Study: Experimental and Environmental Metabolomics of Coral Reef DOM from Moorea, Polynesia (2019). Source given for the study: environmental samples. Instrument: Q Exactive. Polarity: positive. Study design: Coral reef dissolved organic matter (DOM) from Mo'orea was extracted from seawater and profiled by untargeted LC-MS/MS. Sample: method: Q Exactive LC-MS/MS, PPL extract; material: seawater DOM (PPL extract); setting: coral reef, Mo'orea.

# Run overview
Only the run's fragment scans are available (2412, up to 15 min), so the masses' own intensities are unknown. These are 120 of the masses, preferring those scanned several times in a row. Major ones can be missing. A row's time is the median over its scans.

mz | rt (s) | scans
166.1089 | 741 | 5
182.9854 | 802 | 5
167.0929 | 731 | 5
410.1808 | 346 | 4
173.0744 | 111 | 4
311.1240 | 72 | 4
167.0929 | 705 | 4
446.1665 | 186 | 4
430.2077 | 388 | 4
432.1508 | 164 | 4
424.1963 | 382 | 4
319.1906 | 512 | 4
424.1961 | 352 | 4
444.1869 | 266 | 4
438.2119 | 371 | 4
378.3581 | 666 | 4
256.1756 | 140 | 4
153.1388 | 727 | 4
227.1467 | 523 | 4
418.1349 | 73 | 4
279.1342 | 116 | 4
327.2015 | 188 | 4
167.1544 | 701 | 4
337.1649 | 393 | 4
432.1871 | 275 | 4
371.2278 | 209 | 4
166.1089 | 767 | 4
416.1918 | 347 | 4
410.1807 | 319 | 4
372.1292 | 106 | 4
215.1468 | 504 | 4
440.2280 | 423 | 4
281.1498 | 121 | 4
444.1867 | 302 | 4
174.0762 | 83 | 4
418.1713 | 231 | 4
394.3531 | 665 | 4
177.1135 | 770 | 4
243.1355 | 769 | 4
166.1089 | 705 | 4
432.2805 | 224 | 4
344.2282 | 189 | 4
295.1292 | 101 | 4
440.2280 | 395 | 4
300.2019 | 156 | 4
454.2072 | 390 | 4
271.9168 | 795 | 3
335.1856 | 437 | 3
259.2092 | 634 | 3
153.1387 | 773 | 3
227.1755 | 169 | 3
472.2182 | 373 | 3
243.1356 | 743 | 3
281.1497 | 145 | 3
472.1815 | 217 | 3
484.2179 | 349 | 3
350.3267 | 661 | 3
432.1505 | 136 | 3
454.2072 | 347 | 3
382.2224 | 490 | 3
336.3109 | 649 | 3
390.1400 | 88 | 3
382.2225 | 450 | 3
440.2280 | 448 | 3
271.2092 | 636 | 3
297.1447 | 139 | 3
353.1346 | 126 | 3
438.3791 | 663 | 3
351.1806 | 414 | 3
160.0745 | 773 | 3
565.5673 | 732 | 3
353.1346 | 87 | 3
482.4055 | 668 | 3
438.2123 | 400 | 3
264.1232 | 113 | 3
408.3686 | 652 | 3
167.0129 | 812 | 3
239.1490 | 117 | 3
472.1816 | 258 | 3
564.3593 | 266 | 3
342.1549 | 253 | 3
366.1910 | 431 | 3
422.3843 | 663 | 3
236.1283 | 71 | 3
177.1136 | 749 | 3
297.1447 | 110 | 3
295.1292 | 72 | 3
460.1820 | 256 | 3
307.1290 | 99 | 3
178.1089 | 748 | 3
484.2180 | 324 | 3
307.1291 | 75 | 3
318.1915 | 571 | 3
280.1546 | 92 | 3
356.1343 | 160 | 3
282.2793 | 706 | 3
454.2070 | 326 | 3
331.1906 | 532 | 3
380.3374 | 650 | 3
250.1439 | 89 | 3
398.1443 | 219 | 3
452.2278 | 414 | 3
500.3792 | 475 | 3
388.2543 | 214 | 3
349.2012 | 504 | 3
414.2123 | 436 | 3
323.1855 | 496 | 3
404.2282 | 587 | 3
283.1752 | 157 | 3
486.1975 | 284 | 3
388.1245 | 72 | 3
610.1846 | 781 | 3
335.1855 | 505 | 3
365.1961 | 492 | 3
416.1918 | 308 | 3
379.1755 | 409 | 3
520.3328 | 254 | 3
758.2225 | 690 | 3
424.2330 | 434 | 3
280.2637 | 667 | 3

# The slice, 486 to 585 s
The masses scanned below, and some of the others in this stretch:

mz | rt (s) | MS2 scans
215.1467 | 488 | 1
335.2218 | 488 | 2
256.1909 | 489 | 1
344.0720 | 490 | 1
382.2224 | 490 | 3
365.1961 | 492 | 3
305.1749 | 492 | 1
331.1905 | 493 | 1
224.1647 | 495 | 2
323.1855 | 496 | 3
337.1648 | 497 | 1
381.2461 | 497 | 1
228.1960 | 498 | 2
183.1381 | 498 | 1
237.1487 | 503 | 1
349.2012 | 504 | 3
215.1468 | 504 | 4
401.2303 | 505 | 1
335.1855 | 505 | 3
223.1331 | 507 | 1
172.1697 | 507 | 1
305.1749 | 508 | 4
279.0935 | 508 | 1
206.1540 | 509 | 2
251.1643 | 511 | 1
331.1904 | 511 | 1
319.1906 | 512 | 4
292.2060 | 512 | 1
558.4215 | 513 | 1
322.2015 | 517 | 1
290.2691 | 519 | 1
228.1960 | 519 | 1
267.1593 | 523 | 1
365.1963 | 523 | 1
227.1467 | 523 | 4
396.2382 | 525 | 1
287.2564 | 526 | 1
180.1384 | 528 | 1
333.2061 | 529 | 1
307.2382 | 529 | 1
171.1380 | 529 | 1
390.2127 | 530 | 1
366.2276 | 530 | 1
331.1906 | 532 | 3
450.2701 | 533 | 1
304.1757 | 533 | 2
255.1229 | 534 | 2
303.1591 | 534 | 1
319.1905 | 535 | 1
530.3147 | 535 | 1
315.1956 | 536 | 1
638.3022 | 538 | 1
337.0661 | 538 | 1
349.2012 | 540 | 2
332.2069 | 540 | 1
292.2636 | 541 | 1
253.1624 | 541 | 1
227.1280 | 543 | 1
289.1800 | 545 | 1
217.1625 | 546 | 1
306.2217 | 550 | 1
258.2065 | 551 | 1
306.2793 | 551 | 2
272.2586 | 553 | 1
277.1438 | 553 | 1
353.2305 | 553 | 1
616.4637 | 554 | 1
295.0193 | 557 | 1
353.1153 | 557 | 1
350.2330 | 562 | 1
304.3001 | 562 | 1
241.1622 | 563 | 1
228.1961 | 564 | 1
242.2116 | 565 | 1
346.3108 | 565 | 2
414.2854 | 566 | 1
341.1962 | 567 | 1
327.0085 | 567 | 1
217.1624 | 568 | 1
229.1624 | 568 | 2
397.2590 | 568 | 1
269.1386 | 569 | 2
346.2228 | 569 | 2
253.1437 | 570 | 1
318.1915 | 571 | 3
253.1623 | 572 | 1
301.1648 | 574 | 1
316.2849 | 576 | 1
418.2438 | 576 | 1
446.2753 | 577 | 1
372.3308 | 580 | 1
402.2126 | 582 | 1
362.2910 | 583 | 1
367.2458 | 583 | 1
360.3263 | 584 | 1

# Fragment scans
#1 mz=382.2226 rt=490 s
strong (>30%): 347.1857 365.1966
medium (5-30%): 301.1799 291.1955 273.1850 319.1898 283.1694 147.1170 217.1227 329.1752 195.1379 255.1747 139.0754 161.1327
Ion C20H32NO6+, likely [M+NH4]+ of C20H28O6; structure open. Estimated probability 1.00.
Fragment ions: 139.0754 C8H11O2+; 147.1170 C11H15+; 161.1327 C12H17+; 195.1379 C12H19O2+; 217.1227 C14H17O2+; 255.1747 C18H23O+; 273.1850 C18H25O2+; 283.1694 C19H23O2+; 291.1955 C18H27O3+; 301.1799 C19H25O3+; 319.1898 C19H27O4+; 329.1752 C20H25O4+; 347.1857 C20H27O5+; 365.1966 C20H29O6+

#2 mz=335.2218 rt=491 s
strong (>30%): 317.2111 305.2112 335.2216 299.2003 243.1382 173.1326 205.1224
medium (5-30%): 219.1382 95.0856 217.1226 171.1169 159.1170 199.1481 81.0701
Ion C20H31O4+, likely [M+H]+ of C20H30O4; structure open. Estimated probability 0.83.
Fragment ions: 81.0701 C6H9+; 95.0856 C7H11+; 159.1170 C12H15+; 171.1169 C13H15+; 173.1326 C13H17+; 199.1481 C15H19+; 205.1224 C13H17O2+; 217.1226 C14H17O2+; 219.1382 C14H19O2+; 299.2003 C20H27O2+; 305.2112 C19H29O3+; 317.2111 C20H29O3+; 335.2216 C20H31O4+ precursor

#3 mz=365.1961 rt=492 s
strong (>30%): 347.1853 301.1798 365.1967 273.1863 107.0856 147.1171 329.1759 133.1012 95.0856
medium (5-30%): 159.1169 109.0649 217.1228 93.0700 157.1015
Comes out with scan 1, and together they fit one molecule, C20H28O6, as [M+NH4]+ there and [M+H]+ here. The ion is then C20H29O6+.
Fragment ions: 93.0700 C7H9+; 95.0856 C7H11+; 107.0856 C8H11+; 109.0649 C7H9O+; 133.1012 C10H13+; 147.1171 C11H15+; 157.1015 C12H13+; 159.1169 C12H15+; 217.1228 C14H17O2+; 301.1798 C19H25O3+; 329.1759 C20H25O4+; 347.1853 C20H27O5+; 365.1967 C20H29O6+ precursor

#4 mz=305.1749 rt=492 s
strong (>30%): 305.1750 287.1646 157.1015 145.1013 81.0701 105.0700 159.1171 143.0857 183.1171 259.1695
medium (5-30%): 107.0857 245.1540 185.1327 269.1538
The ion is C18H25O4+. Estimated probability 1.00.
Fragment ions: 81.0701 C6H9+; 105.0700 C8H9+; 107.0857 C8H11+; 143.0857 C11H11+; 145.1013 C11H13+; 157.1015 C12H13+; 159.1171 C12H15+; 183.1171 C14H15+; 185.1327 C14H17+; 245.1540 C16H21O2+; 259.1695 C17H23O2+; 269.1538 C18H21O2+; 287.1646 C18H23O3+; 305.1750 C18H25O4+ precursor

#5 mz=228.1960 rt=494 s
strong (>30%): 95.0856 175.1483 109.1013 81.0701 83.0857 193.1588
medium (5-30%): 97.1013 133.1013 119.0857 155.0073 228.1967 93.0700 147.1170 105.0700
The ion is C13H26NO2+. Estimated probability 1.00. Class: Fatty Acyls.
Fragment ions: 81.0701 C6H9+; 83.0857 C6H11+; 93.0700 C7H9+; 95.0856 C7H11+; 97.1013 C7H13+; 105.0700 C8H9+; 109.1013 C8H13+; 119.0857 C9H11+; 133.1013 C10H13+; 147.1170 C11H15+; 175.1483 C13H19+; 193.1588 C13H21O+; 228.1967 C13H26NO2+ precursor

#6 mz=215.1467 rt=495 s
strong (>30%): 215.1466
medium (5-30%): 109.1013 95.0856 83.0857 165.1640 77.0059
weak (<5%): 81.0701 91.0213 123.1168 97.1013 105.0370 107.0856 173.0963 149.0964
The ion is C12H23OS+. Estimated probability 1.00.
Fragment ions: 77.0059 C2H5OS+; 81.0701 C6H9+; 83.0857 C6H11+; 91.0213 C3H7OS+; 95.0856 C7H11+; 97.1013 C7H13+; 105.0370 C4H9OS+; 107.0856 C8H11+; 109.1013 C8H13+; 123.1168 C9H15+; 165.1640 C12H21+; 215.1466 C12H23OS+ precursor

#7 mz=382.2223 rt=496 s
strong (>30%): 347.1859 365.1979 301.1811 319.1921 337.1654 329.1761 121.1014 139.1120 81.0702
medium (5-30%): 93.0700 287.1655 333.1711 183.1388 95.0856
Ion C20H32NO6+, likely [M+NH4]+ of C20H28O6; structure open. Estimated probability 0.96.
Fragment ions: 81.0702 C6H9+; 93.0700 C7H9+; 95.0856 C7H11+; 121.1014 C9H13+; 139.1120 C9H15O+; 183.1388 C11H19O2+; 329.1761 C20H25O4+; 333.1711 C19H25O5+; 337.1654 C18H25O6+; 347.1859 C20H27O5+

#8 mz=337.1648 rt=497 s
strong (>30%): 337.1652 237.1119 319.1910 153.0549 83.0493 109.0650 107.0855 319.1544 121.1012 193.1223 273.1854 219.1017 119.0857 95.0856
The ion is C18H25O6+. Estimated probability 0.96.
Fragment ions: 83.0493 C5H7O+; 95.0856 C7H11+; 107.0855 C8H11+; 109.0650 C7H9O+; 119.0857 C9H11+; 121.1012 C9H13+; 153.0549 C8H9O3+; 193.1223 C12H17O2+; 219.1017 C13H15O3+; 237.1119 C13H17O4+; 319.1544 C18H23O5+; 337.1652 C18H25O6+ precursor

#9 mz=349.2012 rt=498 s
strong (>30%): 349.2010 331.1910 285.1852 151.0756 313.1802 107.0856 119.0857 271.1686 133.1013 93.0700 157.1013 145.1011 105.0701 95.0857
Ion C20H29O5+, likely [M+H]+ of C20H28O5; structure open. Estimated probability 0.90.
Fragment ions: 93.0700 C7H9+; 95.0857 C7H11+; 105.0701 C8H9+; 107.0856 C8H11+; 119.0857 C9H11+; 133.1013 C10H13+; 145.1011 C11H13+; 151.0756 C9H11O2+; 157.1013 C12H13+; 271.1686 C18H23O2+; 285.1852 C19H25O2+; 313.1802 C20H25O3+; 331.1910 C20H27O4+; 349.2010 C20H29O5+ precursor

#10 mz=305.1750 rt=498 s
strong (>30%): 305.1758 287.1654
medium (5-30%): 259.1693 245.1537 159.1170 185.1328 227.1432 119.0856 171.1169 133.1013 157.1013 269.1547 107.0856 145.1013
The ion is C18H25O4+. Estimated probability 1.00.
Fragment ions: 107.0856 C8H11+; 119.0856 C9H11+; 133.1013 C10H13+; 145.1013 C11H13+; 157.1013 C12H13+; 159.1170 C12H15+; 171.1169 C13H15+; 185.1328 C14H17+; 227.1432 C16H19O+; 245.1537 C16H21O2+; 259.1693 C17H23O2+; 269.1547 C18H21O2+; 287.1654 C18H23O3+; 305.1758 C18H25O4+ precursor

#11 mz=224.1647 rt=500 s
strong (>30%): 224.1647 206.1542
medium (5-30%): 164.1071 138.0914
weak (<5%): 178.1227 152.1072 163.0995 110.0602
Ion C13H22NO2+, likely [M+H]+ of C13H21NO2; structure open. Estimated probability 0.85.
Fragment ions: 110.0602 C6H8NO+; 138.0914 C8H12NO+; 152.1072 C9H14NO+; 164.1071 C10H14NO+; 178.1227 C11H16NO+; 206.1542 C13H20NO+; 224.1647 C13H22NO2+ precursor

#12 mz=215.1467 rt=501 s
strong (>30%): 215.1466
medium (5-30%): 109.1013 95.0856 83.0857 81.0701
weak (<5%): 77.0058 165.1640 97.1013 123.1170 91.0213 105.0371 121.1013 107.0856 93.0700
The ion is C12H23OS+. Estimated probability 1.00.
Fragment ions: 77.0058 C2H5OS+; 81.0701 C6H9+; 83.0857 C6H11+; 91.0213 C3H7OS+; 93.0700 C7H9+; 95.0856 C7H11+; 97.1013 C7H13+; 105.0371 C4H9OS+; 107.0856 C8H11+; 109.1013 C8H13+; 121.1013 C9H13+; 123.1170 C9H15+; 165.1640 C12H21+; 215.1466 C12H23OS+ precursor

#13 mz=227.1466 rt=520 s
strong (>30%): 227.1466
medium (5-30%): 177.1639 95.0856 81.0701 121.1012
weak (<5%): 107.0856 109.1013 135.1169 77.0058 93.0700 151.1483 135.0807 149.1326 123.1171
Ion C13H23OS+, likely [M+H]+ of C13H22OS; structure open. Estimated probability 0.88.
Fragment ions: 77.0058 C2H5OS+; 81.0701 C6H9+; 93.0700 C7H9+; 95.0856 C7H11+; 107.0856 C8H11+; 109.1013 C8H13+; 121.1012 C9H13+; 123.1171 C9H15+; 135.0807 C9H11O+; 135.1169 C10H15+; 149.1326 C11H17+; 151.1483 C11H19+; 177.1639 C13H21+; 227.1466 C13H23OS+ precursor

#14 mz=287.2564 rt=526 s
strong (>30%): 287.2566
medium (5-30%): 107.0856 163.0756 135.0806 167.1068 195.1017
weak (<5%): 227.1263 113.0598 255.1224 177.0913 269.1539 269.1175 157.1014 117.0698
No confident formula. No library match.

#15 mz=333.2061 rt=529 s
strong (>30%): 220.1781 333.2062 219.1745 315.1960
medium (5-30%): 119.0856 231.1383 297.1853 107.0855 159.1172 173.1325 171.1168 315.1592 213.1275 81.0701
Ion C20H29O4+, likely [M+H]+ of C20H28O4; structure open. Estimated probability 0.72.
Fragment ions: 81.0701 C6H9+; 107.0855 C8H11+; 119.0856 C9H11+; 159.1172 C12H15+; 171.1168 C13H15+; 173.1325 C13H17+; 213.1275 C15H17O+; 219.1745 C15H23O+; 231.1383 C15H19O2+; 297.1853 C20H25O2+; 315.1960 C20H27O3+; 333.2062 C20H29O4+ precursor

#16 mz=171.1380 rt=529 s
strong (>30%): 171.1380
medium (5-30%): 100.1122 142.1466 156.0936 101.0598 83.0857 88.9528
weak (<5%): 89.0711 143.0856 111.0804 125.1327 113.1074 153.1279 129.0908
Ion C10H19O2+, likely [M+H]+ of C10H18O2; structure open.

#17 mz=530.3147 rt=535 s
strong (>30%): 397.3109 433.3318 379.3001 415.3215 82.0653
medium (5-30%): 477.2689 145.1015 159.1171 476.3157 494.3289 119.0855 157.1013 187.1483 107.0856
Best ion formula, uncertain: C27H48NO7S+. Estimated probability 0.84.
Fragment ions: 107.0856 C8H11+; 119.0855 C9H11+; 145.1015 C11H13+; 157.1013 C12H13+; 159.1171 C12H15+; 187.1483 C14H19+; 433.3318 C27H45O4+; 477.2689 C27H41O5S+

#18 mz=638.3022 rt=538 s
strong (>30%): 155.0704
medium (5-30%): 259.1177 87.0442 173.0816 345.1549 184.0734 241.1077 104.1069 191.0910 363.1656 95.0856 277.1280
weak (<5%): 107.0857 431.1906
Likely CC(O)CC(=O)OC(C)CC(=O)OC(C)CC(=O)OC(C)CC(=O)OC(C)CC(=O)OC(C)CC(=O)OC(C)CC(=O)O (C28H44O15, [M+NH4]+). Estimated probability 0.72.
Fragment ions: 87.0442 C4H7O2+; 95.0856 C7H11+; 107.0857 C8H11+; 155.0704 C8H11O3+; 173.0816 C8H13O4+; 191.0910 C8H15O5+; 241.1077 C12H17O5+; 259.1177 C12H19O6+; 277.1280 C12H21O7+; 345.1549 C16H25O8+; 363.1656 C16H27O9+; 431.1906 C20H31O10+
Candidates for C28H44O15 [M+NH4]+, with the chance of each: CC(O)CC(=O)OC(C)CC(=O)OC(C)CC(=O)OC(C)CC(=O)OC(C)CC(=O)OC(C)CC(=O)OC(C)CC(=O)O: 0.72; not listed: 0.28

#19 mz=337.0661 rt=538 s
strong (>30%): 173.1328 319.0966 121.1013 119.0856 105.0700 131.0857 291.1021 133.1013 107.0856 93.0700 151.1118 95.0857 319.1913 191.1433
Low-mass fragments fit 133.1013 C10H13+, 131.0857 C10H11+, 121.1013 C9H13+, 119.0856 C9H11+, 107.0856 C8H11+, 105.0700 C8H9+, 95.0857 C7H11+, 93.0700 C7H9+. No confident formula. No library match.

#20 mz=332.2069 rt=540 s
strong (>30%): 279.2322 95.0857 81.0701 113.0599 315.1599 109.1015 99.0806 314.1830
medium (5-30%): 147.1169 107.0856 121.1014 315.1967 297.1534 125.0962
The ion is C16H30NO6+. A better scan would help confirm this. Estimated probability 0.96.
Fragment ions: 81.0701 C6H9+; 95.0857 C7H11+; 99.0806 C6H11O+; 107.0856 C8H11+; 109.1015 C8H13+; 113.0599 C6H9O2+; 121.1014 C9H13+; 125.0962 C8H13O+; 147.1169 C11H15+

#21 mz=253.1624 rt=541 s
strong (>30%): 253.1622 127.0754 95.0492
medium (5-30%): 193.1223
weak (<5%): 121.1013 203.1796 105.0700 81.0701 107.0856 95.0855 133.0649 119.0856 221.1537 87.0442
Low-mass fragments fit 121.1013 C9H13+, 119.0856 C9H11+, 107.0856 C8H11+, 105.0700 C8H9+, 95.0855 C7H11+, 95.0492 C6H7O+, 81.0701 C6H9+. No confident formula. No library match.

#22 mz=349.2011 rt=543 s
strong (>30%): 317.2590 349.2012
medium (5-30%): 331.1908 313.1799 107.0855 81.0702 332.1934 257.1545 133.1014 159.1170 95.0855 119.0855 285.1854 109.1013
Ion C20H29O5+, likely [M+H]+ of C20H28O5; structure open. Estimated probability 0.94.
Fragment ions: 81.0702 C6H9+; 95.0855 C7H11+; 107.0855 C8H11+; 109.1013 C8H13+; 119.0855 C9H11+; 133.1014 C10H13+; 159.1170 C12H15+; 257.1545 C17H21O2+; 285.1854 C19H25O2+; 313.1799 C20H25O3+; 331.1908 C20H27O4+; 349.2012 C20H29O5+ precursor

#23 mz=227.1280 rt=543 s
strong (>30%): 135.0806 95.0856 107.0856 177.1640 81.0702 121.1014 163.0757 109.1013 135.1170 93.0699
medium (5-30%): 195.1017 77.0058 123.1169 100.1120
Ion C12H19O4+, likely [M+H]+ of C12H18O4; structure open. Estimated probability 0.85.
Fragment ions: 81.0702 C6H9+; 93.0699 C7H9+; 95.0856 C7H11+; 107.0856 C8H11+; 109.1013 C8H13+; 121.1014 C9H13+; 123.1169 C9H15+; 135.0806 C9H11O+; 135.1170 C10H15+; 163.0757 C10H11O2+; 195.1017 C11H15O3+

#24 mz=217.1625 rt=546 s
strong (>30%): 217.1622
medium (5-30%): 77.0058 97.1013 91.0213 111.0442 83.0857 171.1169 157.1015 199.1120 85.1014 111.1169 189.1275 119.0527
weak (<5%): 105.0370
Ion C12H25OS+, likely [M+H]+ of C12H24OS; structure open. A better scan would help confirm this. Estimated probability 0.85.
Fragment ions: 77.0058 C2H5OS+; 83.0857 C6H11+; 85.1014 C6H13+; 91.0213 C3H7OS+; 97.1013 C7H13+; 105.0370 C4H9OS+; 111.1169 C8H15+; 119.0527 C5H11OS+; 217.1622 C12H25OS+ precursor

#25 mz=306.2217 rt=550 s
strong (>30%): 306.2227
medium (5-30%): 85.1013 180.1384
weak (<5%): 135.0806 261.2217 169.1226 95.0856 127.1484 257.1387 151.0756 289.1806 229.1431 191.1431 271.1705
Low-mass fragments fit 127.1484 C9H19+, 95.0856 C7H11+, 85.1013 C6H13+. No confident formula. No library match.

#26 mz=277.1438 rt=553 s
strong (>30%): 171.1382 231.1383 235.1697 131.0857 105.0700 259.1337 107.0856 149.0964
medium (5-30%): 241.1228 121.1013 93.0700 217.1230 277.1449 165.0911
The ion is C16H21O4+. Estimated probability 1.00.
Fragment ions: 93.0700 C7H9+; 105.0700 C8H9+; 107.0856 C8H11+; 121.1013 C9H13+; 131.0857 C10H11+; 149.0964 C10H13O+; 165.0911 C10H13O2+; 217.1230 C14H17O2+; 231.1383 C15H19O2+; 241.1228 C16H17O2+; 259.1337 C16H19O3+; 277.1449 C16H21O4+ precursor

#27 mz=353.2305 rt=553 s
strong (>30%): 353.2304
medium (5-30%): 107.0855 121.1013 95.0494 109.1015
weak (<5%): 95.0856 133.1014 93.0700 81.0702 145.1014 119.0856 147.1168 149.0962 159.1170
Ion C18H34NaO5+, likely [M+Na]+ of C18H34O5; structure open. A better scan would help confirm this. Estimated probability 0.71.
Fragment ions: 81.0702 C6H9+; 93.0700 C7H9+; 95.0494 C6H7O+; 95.0856 C7H11+; 107.0855 C8H11+; 109.1015 C8H13+; 119.0856 C9H11+; 121.1013 C9H13+; 133.1014 C10H13+; 145.1014 C11H13+; 147.1168 C11H15+; 149.0962 C10H13O+; 159.1170 C12H15+; 353.2304 C18H34NaO5+ precursor

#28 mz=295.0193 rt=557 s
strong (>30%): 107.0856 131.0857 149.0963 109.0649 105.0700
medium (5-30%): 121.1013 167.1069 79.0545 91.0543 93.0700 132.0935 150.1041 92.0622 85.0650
Low-mass fragments fit 93.0700 C7H9+, 91.0543 C7H7+, 85.0650 C5H9O+, 79.0545 C6H7+. No confident formula. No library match.

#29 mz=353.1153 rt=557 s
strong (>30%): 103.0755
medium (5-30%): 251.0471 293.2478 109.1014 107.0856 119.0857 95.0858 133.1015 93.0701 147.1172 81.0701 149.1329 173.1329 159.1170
Best ion formula, uncertain: C17H22O6P+. A better scan would help confirm this. Estimated probability 0.72.
Fragment ions: 81.0701 C6H9+; 93.0701 C7H9+; 95.0858 C7H11+; 103.0755 C5H11O2+; 107.0856 C8H11+; 109.1014 C8H13+; 119.0857 C9H11+; 133.1015 C10H13+; 147.1172 C11H15+; 149.1329 C11H17+; 159.1170 C12H15+; 173.1329 C13H17+; 251.0471 C12H12O4P+
Candidates for C17H21O6P [M+H]+, with the chance of each: COCCOCCOP(=O)(Oc1ccccc1)Oc1ccccc1 (in silico): 0.12; not listed: 0.88

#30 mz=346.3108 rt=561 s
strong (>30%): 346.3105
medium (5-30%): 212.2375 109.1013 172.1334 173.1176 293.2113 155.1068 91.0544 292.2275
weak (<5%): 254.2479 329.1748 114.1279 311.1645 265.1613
Best ion formula, uncertain: C23H40NO+. Estimated probability 0.82.
Fragment ions: 91.0544 C7H7+; 109.1013 C8H13+; 114.1279 C7H16N+; 212.2375 C14H30N+; 254.2479 C16H32NO+; 346.3105 C23H40NO+ precursor

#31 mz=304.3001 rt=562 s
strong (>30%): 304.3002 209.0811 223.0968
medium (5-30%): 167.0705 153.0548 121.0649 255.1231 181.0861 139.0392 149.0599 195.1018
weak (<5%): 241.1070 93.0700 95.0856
Best ion formula, uncertain: C21H38N+. The call may need more than this one scan. Some main peaks are unassigned, so the spectrum may be mixed.

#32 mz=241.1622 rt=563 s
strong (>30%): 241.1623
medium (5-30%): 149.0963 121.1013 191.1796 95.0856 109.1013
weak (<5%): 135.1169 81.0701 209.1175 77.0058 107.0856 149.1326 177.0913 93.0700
Ion C14H25OS+, likely [M+H]+ of C14H24OS; structure open. A better scan would help confirm this. Estimated probability 0.82.
Fragment ions: 77.0058 C2H5OS+; 81.0701 C6H9+; 93.0700 C7H9+; 95.0856 C7H11+; 107.0856 C8H11+; 109.1013 C8H13+; 121.1013 C9H13+; 135.1169 C10H15+; 149.0963 C10H13O+; 149.1326 C11H17+; 191.1796 C14H23+; 241.1623 C14H25OS+ precursor

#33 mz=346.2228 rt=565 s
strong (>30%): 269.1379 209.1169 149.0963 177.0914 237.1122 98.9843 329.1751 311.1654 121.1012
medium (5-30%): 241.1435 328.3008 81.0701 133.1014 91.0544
Best ion formula, uncertain: C17H32NO6+. Estimated probability 0.72.
Fragment ions: 81.0701 C6H9+; 91.0544 C7H7+; 121.1012 C9H13+; 133.1014 C10H13+; 149.0963 C10H13O+; 177.0914 C11H13O2+; 241.1435 C13H21O4+; 269.1379 C14H21O5+

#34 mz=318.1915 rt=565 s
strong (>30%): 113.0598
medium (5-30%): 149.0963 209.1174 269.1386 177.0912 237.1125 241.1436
The ion is C15H28NO6+. A better scan would help confirm this. Estimated probability 0.92.
Fragment ions: 113.0598 C6H9O2+; 149.0963 C10H13O+; 209.1174 C12H17O3+; 237.1125 C13H17O4+; 241.1436 C13H21O4+; 269.1386 C14H21O5+

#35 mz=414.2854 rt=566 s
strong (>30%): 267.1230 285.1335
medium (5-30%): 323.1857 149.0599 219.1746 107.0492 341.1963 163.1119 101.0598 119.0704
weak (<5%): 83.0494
The ion is C22H40NO6+. Some main peaks are unassigned, so the spectrum may be mixed.

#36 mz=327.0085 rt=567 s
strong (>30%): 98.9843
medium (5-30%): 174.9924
Best ion formula, uncertain: C9H19Cl3O4P+. Estimated probability 0.80.
Candidates for C9H18Cl3O4P [M+H]+, with the chance of each: Tris(2-chloropropyl) phosphate, CC(Cl)COP(=O)(OCC(C)Cl)OCC(C)Cl: 0.39; Tris(1-chloro-2-propyl)phosphate, CC(CCl)OP(=O)(OC(C)CCl)OC(C)CCl: 0.17; bis(1-chloropropan-2-yl) 2-chloropropyl phosphate, CC(Cl)COP(=O)(OC(C)CCl)OC(C)CCl: 0.06; 1-chloropropan-2-yl bis(2-chloropropyl) phosphate, CC(Cl)COP(=O)(OCC(C)Cl)OC(C)CCl: 0.04; Tris(3-chloropropyl) phosphate, O=P(OCCCCl)(OCCCCl)OCCCCl: 0.04; not listed: 0.30

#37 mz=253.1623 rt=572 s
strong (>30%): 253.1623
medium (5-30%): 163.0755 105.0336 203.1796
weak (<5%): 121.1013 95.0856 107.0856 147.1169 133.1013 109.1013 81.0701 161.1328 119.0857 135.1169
Low-mass fragments fit 161.1328 C12H17+, 147.1169 C11H15+, 135.1169 C10H15+, 133.1013 C10H13+, 121.1013 C9H13+, 119.0857 C9H11+, 109.1013 C8H13+, 107.0856 C8H11+, 95.0856 C7H11+, 81.0701 C6H9+. No confident formula. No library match.

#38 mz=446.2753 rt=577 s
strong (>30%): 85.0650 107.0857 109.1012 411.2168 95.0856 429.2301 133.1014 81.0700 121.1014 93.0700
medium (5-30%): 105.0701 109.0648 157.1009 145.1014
Ion C22H40NO8+, likely [M+NH4]+ of C22H36O8; structure open. Estimated probability 0.84.
Fragment ions: 81.0700 C6H9+; 85.0650 C5H9O+; 93.0700 C7H9+; 95.0856 C7H11+; 105.0701 C8H9+; 107.0857 C8H11+; 109.0648 C7H9O+; 109.1012 C8H13+; 121.1014 C9H13+; 133.1014 C10H13+; 145.1014 C11H13+; 157.1009 C12H13+

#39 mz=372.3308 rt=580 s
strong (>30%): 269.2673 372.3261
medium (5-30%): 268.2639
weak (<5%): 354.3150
The ion is C21H43N2O3+. What was isolated is the M+1 isotope of that ion.

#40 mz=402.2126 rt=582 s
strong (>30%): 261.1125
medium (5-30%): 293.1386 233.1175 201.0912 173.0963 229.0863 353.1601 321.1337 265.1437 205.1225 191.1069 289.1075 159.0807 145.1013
Ion C19H32NO8+, likely [M+NH4]+ of C19H28O8; structure open. Some main peaks are unassigned, so the spectrum may be mixed.

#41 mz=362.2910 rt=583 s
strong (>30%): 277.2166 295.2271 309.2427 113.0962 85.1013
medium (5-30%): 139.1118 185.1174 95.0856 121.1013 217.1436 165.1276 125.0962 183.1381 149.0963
Formula candidates: C19H40NO5+, score 0.61. Under C19H40NO5+: assigned product ions: 309.2427 C19H33O3+, 295.2271 C18H31O3+, 277.2166 C18H29O2+, 217.1436 C11H21O4+, 185.1174 C10H17O3+, 183.1381 C11H19O2+, 165.1276 C11H17O+, 149.0963 C10H13O+, 139.1118 C9H15O+, 125.0962 C8H13O+, 121.1013 C9H13+, 113.0962 C7H13O+, 95.0856 C7H11+, 85.1013 C6H13+. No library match.

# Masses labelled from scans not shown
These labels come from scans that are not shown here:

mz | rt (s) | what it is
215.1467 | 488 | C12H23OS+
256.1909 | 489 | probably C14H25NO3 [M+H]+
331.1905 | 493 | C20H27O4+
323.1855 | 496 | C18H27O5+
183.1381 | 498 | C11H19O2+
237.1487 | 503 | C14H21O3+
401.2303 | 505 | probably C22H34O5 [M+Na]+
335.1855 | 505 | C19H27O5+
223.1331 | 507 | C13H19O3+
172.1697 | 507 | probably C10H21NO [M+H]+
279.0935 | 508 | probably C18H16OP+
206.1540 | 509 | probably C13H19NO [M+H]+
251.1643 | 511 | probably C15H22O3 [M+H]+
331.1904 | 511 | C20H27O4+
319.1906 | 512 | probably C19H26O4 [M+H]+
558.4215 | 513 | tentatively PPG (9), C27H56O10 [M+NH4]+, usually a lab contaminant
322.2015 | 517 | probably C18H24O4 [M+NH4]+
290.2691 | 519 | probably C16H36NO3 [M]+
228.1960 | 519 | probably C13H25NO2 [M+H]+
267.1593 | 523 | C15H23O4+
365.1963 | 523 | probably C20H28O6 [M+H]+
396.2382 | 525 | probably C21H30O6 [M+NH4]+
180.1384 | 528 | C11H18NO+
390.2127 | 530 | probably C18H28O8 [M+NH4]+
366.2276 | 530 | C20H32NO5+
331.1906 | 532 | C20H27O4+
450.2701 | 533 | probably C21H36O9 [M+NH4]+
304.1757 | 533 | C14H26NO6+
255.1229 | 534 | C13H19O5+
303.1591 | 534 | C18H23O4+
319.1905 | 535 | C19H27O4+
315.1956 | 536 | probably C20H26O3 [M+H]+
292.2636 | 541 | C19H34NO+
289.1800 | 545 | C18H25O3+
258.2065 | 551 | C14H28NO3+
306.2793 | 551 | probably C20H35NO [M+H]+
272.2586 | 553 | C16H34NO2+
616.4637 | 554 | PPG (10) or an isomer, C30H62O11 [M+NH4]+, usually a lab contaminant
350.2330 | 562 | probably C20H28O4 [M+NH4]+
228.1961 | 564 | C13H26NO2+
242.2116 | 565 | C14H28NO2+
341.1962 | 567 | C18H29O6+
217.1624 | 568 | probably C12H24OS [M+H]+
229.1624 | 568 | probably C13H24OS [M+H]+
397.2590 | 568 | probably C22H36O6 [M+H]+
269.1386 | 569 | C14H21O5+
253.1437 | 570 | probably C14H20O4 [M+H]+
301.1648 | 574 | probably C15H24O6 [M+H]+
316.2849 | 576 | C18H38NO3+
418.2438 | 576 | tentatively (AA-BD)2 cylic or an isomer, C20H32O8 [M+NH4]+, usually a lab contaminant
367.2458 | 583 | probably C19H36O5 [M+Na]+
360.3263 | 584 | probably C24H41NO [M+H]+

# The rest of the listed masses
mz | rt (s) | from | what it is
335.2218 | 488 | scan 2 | probably C20H30O4 [M+H]+
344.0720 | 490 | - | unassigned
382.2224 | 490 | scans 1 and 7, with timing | probably [M+NH4]+ of the molecule that gives 365.1961 (C20H28O6)
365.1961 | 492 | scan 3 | probably C20H28O6 [M+H]+
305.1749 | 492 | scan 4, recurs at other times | C18H25O4+ (perhaps background, or a peak's tail)
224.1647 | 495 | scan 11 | probably C13H21NO2 [M+H]+
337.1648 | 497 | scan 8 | C18H25O6+
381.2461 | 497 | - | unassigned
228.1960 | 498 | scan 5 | C13H26NO2+
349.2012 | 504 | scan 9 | probably C20H28O5 [M+H]+
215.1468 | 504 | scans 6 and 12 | C12H23OS+
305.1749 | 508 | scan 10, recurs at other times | C18H25O4+ (perhaps background, or a peak's tail)
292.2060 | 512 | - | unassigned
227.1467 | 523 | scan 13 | probably C13H22OS [M+H]+
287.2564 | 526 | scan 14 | unassigned
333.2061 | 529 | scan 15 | probably C20H28O4 [M+H]+
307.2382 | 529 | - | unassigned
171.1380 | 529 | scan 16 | probably C10H18O2 [M+H]+
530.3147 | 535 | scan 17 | tentatively C27H48NO7S+
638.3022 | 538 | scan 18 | likely CC(O)CC(=O)OC(C)CC(=O)OC(C)CC(=O)OC(C)CC(=O)OC(C)CC(=O)OC(C)CC(=O)OC(C)CC(=O)O, C28H44O15 [M+NH4]+, usually a lab contaminant
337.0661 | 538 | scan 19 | unassigned
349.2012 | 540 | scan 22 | probably C20H28O5 [M+H]+
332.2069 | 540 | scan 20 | probably C16H30NO6+
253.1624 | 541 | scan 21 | unassigned
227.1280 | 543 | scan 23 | probably C12H18O4 [M+H]+
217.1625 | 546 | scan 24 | probably C12H24OS [M+H]+
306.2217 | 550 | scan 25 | unassigned
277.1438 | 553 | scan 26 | C16H21O4+
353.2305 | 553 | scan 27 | probably C18H34O5 [M+Na]+
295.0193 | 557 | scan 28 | unassigned
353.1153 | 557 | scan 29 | tentatively C17H22O6P+
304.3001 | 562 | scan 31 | tentatively C21H38N+ (the spectrum may be mixed)
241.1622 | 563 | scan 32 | probably C14H24OS [M+H]+
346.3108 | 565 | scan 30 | tentatively C23H40NO+
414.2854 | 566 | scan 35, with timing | probably [M+NH4]+ of the molecule that gives 397.2590 (C22H36O6)
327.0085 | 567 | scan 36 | tentatively C9H19Cl3O4P+
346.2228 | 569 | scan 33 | tentatively C17H32NO6+
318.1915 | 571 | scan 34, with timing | probably [M+NH4]+ of the molecule that gives 301.1648 (C15H24O6)
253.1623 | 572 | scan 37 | unassigned
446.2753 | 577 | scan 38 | probably C22H36O8 [M+NH4]+
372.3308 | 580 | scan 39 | perhaps an isotope peak of C21H43N2O3+
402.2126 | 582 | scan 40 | probably C19H28O8 [M+NH4]+ (the spectrum may be mixed)
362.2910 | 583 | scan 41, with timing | probably [M+NH4]+ of the molecule that gives 367.2458 (C19H36O5)

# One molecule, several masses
- At 492 s, 2 masses probably come from one molecule, C20H28O6: 365.1961 [M+H]+ and 382.2224 [M+NH4]+.
- At 568 s, 2 masses probably come from one molecule, C22H36O6: 397.2590 [M+H]+ and 414.2854 [M+NH4]+.
- At 574 s, 2 masses probably come from one molecule, C15H24O6: 301.1648 [M+H]+ and 318.1915 [M+NH4]+.
- At 583 s, 2 masses probably come from one molecule, C19H36O5: 367.2458 [M+Na]+ and 362.2910 [M+NH4]+.